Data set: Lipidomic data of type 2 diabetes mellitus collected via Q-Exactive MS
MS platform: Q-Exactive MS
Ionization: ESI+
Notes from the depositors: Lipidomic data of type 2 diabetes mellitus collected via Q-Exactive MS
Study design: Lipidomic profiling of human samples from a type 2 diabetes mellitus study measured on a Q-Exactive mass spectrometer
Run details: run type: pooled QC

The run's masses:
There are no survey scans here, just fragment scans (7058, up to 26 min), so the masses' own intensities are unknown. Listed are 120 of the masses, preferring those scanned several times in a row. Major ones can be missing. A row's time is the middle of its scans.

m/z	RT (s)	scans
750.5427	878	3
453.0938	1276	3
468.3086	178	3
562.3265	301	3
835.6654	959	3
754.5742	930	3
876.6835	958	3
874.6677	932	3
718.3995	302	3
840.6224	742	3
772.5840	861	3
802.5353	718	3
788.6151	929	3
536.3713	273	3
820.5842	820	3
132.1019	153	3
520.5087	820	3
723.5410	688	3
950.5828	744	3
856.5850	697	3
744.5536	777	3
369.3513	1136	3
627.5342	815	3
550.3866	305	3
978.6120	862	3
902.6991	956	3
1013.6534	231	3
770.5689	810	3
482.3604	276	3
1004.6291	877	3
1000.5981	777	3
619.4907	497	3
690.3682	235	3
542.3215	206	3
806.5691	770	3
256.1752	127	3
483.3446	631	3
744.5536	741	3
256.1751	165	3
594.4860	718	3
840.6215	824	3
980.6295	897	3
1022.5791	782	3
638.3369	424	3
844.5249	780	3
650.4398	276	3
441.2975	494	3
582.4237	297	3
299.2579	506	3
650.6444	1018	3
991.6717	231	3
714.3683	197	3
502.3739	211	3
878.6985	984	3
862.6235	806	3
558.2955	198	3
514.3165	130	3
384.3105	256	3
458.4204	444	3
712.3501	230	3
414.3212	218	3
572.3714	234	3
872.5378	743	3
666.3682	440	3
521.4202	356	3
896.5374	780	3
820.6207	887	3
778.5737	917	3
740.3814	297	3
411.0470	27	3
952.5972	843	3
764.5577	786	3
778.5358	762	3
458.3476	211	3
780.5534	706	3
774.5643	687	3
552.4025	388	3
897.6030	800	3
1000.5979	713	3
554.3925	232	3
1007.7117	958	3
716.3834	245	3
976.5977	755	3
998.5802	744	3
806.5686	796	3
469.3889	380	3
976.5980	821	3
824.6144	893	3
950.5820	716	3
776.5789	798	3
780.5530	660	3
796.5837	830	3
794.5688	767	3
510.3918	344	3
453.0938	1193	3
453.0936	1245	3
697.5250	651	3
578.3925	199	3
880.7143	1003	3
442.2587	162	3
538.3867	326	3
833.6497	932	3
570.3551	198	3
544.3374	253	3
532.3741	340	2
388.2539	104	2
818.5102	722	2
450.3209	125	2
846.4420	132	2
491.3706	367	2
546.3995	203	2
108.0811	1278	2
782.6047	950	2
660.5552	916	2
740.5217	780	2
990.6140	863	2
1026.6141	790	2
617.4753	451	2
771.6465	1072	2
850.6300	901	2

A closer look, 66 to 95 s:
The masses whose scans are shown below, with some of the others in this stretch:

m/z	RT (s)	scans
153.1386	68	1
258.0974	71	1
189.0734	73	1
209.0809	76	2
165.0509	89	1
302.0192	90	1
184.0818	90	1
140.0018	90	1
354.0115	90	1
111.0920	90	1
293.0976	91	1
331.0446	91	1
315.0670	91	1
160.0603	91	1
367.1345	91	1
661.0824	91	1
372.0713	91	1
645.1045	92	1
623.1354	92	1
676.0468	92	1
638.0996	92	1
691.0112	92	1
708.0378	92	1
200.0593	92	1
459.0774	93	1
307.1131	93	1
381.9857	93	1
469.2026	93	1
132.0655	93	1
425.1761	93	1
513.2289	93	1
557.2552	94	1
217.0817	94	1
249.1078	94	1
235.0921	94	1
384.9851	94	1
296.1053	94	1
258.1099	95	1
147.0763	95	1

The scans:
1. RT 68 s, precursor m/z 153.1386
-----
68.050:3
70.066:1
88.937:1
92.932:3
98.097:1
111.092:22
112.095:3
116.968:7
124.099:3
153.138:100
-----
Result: Composition C9H17N2+; not identified further. Estimated probability 0.99.
Annotated peaks:
- 153.138: precursor
- 111.092: C6H11N2+ (loss of C3H6)
- 98.097: C6H12N+ (loss of C3H5N)
- 70.066: C4H8N+ (loss of C5H9N)
- 68.050: C4H6N+ (loss of C5H11N)

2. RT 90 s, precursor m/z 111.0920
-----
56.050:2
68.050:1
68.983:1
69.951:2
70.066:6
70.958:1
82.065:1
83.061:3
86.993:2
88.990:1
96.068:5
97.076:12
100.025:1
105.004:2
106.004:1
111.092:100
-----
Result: Composition C6H11N2+; not identified further. Estimated probability 0.92.
Annotated peaks:
- 111.092: precursor
- 97.076: C5H9N2+ (loss of CH2)
- 83.061: C4H7N2+ (loss of C2H4)
- 82.065: C5H8N+ (loss of CH3N)
- 70.066: C4H8N+ (loss of C2H3N)
- 68.050: C4H6N+ (loss of C2H5N)
- 56.050: C3H6N+ (loss of C3H5N)

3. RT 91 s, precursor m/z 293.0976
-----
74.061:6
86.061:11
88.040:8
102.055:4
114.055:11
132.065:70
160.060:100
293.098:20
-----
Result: Level 2: EDTA | C10H16N2O8 | [M+H]+ | O=C(O)CN(CCN(CC(=O)O)CC(=O)O)CC(=O)O.
Annotated peaks:
- 293.098: precursor
- 160.060: C6H10NO4+ (piece *CCN(CC(=O)O)CC(=O)O)
- 132.065: C5H10NO3+ (loss of C5H7NO5)
- 114.055: C5H8NO2+ (loss of C5H9NO6)
- 102.055: C4H8NO2+ (loss of C6H9NO6)
- 88.040: C3H6NO2+
- 86.061: C4H8NO+
- 74.061: C3H8NO+

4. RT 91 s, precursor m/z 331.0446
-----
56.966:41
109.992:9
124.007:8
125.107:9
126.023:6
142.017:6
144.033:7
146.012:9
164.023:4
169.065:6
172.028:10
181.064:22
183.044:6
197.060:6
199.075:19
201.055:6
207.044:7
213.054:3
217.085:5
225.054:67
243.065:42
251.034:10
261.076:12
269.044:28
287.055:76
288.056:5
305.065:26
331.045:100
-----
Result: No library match. Formula: undetermined. Losses from the precursor: CO2 to 287.055. Fragments with one fitting formula: 125.107 C7H13N2+.

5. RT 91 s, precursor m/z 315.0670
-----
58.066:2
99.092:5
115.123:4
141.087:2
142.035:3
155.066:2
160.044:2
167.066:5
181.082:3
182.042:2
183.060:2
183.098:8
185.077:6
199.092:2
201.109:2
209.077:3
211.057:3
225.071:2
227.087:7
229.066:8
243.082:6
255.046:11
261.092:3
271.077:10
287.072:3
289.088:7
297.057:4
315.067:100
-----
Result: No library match. Formula: undetermined. Losses from the precursor: H2O to 297.057, C3H2O3 to 229.066. Fragments with one fitting formula: 99.092 C5H11N2+, 58.066 C3H8N+.

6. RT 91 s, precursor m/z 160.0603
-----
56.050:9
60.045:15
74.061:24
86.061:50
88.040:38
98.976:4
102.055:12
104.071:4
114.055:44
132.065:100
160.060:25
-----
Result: Composition C6H10NO4+; not identified further. Estimated probability 1.00.
Annotated peaks:
- 160.060: precursor
- 132.065: C5H10NO3+ (loss of CO)
- 114.055: C5H8NO2+ (loss of CH2O2)
- 104.071: C4H10NO2+ (loss of C2O2)
- 102.055: C4H8NO2+ (loss of C2H2O2)
- 88.040: C3H6NO2+ (loss of C3H4O2)
- 86.061: C4H8NO+ (loss of C2H2O3)
- 74.061: C3H8NO+ (loss of C3H2O3)
- 60.045: C2H6NO+ (loss of C4H4O3)
- 56.050: C3H6N+ (loss of C3H4O4)

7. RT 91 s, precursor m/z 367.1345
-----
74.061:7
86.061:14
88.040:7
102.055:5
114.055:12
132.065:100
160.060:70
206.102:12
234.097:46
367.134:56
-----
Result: [M+H]+ of C13H22N2O10; best candidate, uncertain: O=C(O)CN(CCN(CC(=O)O)CC(=O)OCC(O)CO)CC(=O)O. Estimated probability 0.53. Class: Carboxylic acids and derivatives.
Chance of each structure for C13H22N2O10 [M+H]+:
- O=C(O)CN(CCN(CC(=O)O)CC(=O)OCC(O)CO)CC(=O)O 0.53
- O=C(O)CN(CCOCOCCN(CC(=O)O)CC(=O)O)CC(=O)O (in silico) 0.05
- other 0.42
Annotated peaks:
- 367.134: precursor
- 206.102: C8H16NO5+ (loss of C5H7NO5)
- 160.060: C6H10NO4+
- 132.065: C5H10NO3+
- 114.055: C5H8NO2+
- 102.055: C4H8NO2+
- 88.040: C3H6NO2+
- 86.061: C4H8NO+
- 74.061: C3H8NO+

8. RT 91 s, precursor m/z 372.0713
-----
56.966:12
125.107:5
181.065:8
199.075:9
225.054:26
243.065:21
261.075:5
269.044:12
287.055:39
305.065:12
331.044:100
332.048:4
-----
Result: Likely calcium adduct ion: CaC12H18N3O8+. Estimated probability 0.75.

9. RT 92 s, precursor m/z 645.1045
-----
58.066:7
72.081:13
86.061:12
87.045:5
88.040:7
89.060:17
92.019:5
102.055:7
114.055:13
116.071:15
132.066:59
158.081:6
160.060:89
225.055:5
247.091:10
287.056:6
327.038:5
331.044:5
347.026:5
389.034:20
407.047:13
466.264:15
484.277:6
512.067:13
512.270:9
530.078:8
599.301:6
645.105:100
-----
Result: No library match. Formula: undetermined. Fragments with one fitting formula: 158.081 C7H12NO3+, 132.066 C5H10NO3+, 116.071 C5H10NO2+, 114.055 C5H8NO2+, 102.055 C4H8NO2+, 89.060 C4H9O2+, 88.040 C3H6NO2+, 87.045 C4H7O2+, 86.061 C4H8NO+, 72.081 C4H10N+.

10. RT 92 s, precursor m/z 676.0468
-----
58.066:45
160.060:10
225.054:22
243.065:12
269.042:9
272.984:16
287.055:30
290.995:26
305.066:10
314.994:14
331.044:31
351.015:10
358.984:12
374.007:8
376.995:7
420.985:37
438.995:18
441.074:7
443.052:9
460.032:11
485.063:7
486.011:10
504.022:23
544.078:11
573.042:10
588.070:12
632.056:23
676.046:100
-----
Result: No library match. Formula: undetermined.

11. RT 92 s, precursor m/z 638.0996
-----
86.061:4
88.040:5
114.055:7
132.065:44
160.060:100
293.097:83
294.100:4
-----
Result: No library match. Formula: undetermined. Fragments with one fitting formula: 132.065 C5H10NO3+, 114.055 C5H8NO2+.

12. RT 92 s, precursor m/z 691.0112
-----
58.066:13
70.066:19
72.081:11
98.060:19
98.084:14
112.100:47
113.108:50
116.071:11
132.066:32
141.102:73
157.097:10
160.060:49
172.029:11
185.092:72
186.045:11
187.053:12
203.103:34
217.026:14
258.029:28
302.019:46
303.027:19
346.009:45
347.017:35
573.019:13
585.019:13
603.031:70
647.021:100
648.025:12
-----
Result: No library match. Formula: undetermined. Fragments with one fitting formula: 157.097 C7H13N2O2+, 132.066 C5H10NO3+, 116.071 C5H10NO2+, 113.108 C6H13N2+, 98.060 C5H8NO+, 72.081 C4H10N+, 70.066 C4H8N+.

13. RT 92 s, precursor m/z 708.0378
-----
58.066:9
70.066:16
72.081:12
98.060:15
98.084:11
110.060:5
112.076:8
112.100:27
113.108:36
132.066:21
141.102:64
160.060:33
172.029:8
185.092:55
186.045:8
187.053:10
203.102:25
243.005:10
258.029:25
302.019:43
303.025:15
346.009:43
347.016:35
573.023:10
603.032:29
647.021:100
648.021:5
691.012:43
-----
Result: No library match. Formula: undetermined. Losses from the precursor: NH3 to 691.012. Fragments with one fitting formula: 132.066 C5H10NO3+, 113.108 C6H13N2+, 112.076 C6H10NO+, 110.060 C6H8NO+, 98.060 C5H8NO+, 72.081 C4H10N+.

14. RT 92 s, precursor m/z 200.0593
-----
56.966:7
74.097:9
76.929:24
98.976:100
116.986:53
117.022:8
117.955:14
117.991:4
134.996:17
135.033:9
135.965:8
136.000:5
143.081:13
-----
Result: Likely calcium adduct ion: CaC7H14NO3+. Estimated probability 0.56.

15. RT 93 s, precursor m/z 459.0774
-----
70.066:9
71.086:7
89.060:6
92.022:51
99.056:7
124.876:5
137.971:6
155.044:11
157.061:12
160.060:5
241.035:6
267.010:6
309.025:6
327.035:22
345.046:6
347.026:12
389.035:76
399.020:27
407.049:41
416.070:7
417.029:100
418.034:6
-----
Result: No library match. Formula: undetermined. Fragments with one fitting formula: 157.061 C6H9N2O3+, 99.056 C4H7N2O+, 89.060 C4H9O2+, 71.086 C5H11+, 70.066 C4H8N+.

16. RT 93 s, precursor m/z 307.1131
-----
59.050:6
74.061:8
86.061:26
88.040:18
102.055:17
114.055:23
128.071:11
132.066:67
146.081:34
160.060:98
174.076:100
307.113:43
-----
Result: C11H19N2O8+; most likely C11H18N2O8 as [M+H]+. No structure assigned. Estimated probability 1.00.
Chance of each structure for C11H18N2O8 [M+H]+:
- CC(C(=O)O)N(CCN(CC(=O)O)CC(=O)O)CC(=O)O 0.14
- COC(=O)CN(CCN(CC(=O)O)CC(=O)O)CC(=O)O (in silico) 0.04
- CC(CN(CC(=O)O)CC(=O)O)N(CC(=O)O)CC(=O)O 0.03
- other 0.79
Annotated peaks:
- 307.113: precursor
- 174.076: C7H12NO4+ (loss of C4H7NO4)
- 160.060: C6H10NO4+ (loss of C5H9NO4)
- 146.081: C6H12NO3+ (loss of C5H7NO5)
- 132.066: C5H10NO3+ (loss of C6H9NO5)
- 128.071: C6H10NO2+ (loss of C5H9NO6)
- 114.055: C5H8NO2+ (loss of C6H11NO6)
- 102.055: C4H8NO2+
- 88.040: C3H6NO2+
- 86.061: C4H8NO+
- 74.061: C3H8NO+
- 59.050: C3H7O+

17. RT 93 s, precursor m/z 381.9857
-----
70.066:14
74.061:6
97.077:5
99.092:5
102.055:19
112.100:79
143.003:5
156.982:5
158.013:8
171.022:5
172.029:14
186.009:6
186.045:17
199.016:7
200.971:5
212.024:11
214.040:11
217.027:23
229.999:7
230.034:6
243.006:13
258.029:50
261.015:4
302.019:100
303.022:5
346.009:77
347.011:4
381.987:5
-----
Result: Likely iron adduct ion: FeC13H12NO9+. Estimated probability 0.59.

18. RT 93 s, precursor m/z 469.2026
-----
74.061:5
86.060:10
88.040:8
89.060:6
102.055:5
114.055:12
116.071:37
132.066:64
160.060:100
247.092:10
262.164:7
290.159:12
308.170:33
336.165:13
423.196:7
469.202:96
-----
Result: C18H33N2O12+; most likely C18H32N2O12 as [M+H]+. No structure assigned. Estimated probability 0.91.
Chance of each structure for C18H32N2O12 [M+H]+:
- O=C(O)CN(CCN(CC(=O)O)CC(=O)OCCOCCOCCOCCO)CC(=O)O (in silico) 0.07
- O=C(O)CN(CCOCCOCCOCCOCCN(CC(=O)O)CC(=O)O)CC(=O)O (in silico) 0.05
- O=C(O)CN(CCN(CC(=O)OCCOCCO)CC(=O)OCCOCCO)CC(=O)O 0.04
- other 0.84
Annotated peaks:
- 469.202: precursor
- 247.092: C9H15N2O6+
- 160.060: C6H10NO4+
- 132.066: C5H10NO3+
- 116.071: C5H10NO2+
- 114.055: C5H8NO2+
- 102.055: C4H8NO2+
- 89.060: C4H9O2+
- 88.040: C3H6NO2+
- 86.060: C4H8NO+
- 74.061: C3H8NO+

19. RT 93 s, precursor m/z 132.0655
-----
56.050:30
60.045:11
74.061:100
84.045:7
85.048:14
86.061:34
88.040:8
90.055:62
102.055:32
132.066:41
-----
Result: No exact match. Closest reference: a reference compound, CC(=O)NC(C(=O)O)C(C)O ([M+H]+ 162.0761), shifted by -30.0106 (-CH2O). So [M+H]+ of C5H9NO3. The formula is firmer than the structure.
Annotated peaks:
- 132.066: precursor
- 102.055: C4H8NO2+ (loss of CH2O)
- 90.055: C3H8NO2+ (loss of C2H2O)
- 86.061: C4H8NO+ (loss of CH2O2)
- 84.045: C4H6NO+ (loss of CH4O2)
- 74.061: C3H8NO+ (loss of C2H2O2)
- 56.050: C3H6N+ (loss of C2H4O3)

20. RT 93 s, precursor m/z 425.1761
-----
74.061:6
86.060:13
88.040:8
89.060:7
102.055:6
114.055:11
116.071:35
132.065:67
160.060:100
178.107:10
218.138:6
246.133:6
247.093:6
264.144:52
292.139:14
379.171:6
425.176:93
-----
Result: C16H29N2O11+; most likely C16H28N2O11 as [M+H]+. No structure assigned. Estimated probability 0.95.
Chance of each structure for C16H28N2O11 [M+H]+:
- O=C(O)CN(CCOCCOCCOCCN(CC(=O)O)CC(=O)O)CC(=O)O 0.46
- O=C(O)CN(CCN(CC(=O)O)CC(=O)OCCOCCOCCO)CC(=O)O (in silico) 0.07
- other 0.47
Annotated peaks:
- 425.176: precursor
- 247.093: C9H15N2O6+ (loss of C7H14O5)
- 178.107: C7H16NO4+
- 160.060: C6H10NO4+
- 132.065: C5H10NO3+
- 116.071: C5H10NO2+
- 114.055: C5H8NO2+
- 102.055: C4H8NO2+
- 89.060: C4H9O2+
- 88.040: C3H6NO2+
- 86.060: C4H8NO+
- 74.061: C3H8NO+

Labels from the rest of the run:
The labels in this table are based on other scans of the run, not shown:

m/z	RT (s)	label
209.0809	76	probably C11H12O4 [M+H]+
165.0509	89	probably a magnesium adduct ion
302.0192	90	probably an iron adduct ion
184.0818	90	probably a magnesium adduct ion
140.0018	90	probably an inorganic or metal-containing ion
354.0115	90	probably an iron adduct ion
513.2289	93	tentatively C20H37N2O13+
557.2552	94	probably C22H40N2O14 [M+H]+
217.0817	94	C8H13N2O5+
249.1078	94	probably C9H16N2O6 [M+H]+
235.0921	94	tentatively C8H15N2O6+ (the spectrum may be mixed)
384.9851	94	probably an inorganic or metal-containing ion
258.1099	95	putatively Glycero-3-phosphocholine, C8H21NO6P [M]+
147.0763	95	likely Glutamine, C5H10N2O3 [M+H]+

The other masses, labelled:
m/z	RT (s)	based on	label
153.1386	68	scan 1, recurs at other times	C9H17N2+ (perhaps background, or a peak's tail)
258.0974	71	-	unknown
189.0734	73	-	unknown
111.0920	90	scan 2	C6H11N2+
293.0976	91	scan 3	putatively EDTA, C10H16N2O8 [M+H]+, usually a lab contaminant
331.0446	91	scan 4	unknown
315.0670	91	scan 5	unknown
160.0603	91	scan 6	C6H10NO4+
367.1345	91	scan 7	tentatively O=C(O)CN(CCN(CC(=O)O)CC(=O)OCC(O)CO)CC(=O)O, C13H22N2O10 [M+H]+
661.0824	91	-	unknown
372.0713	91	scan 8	probably a calcium adduct ion
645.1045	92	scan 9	unknown
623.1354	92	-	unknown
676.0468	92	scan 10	unknown
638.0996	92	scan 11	unknown
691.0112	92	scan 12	unknown
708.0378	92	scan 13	unknown
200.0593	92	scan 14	probably a calcium adduct ion
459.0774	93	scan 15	unknown
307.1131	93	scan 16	probably C11H18N2O8 [M+H]+
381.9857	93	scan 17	probably an iron adduct ion
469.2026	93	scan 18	probably C18H32N2O12 [M+H]+
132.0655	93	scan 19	probably C5H9NO3 [M+H]+
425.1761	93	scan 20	probably C16H28N2O11 [M+H]+
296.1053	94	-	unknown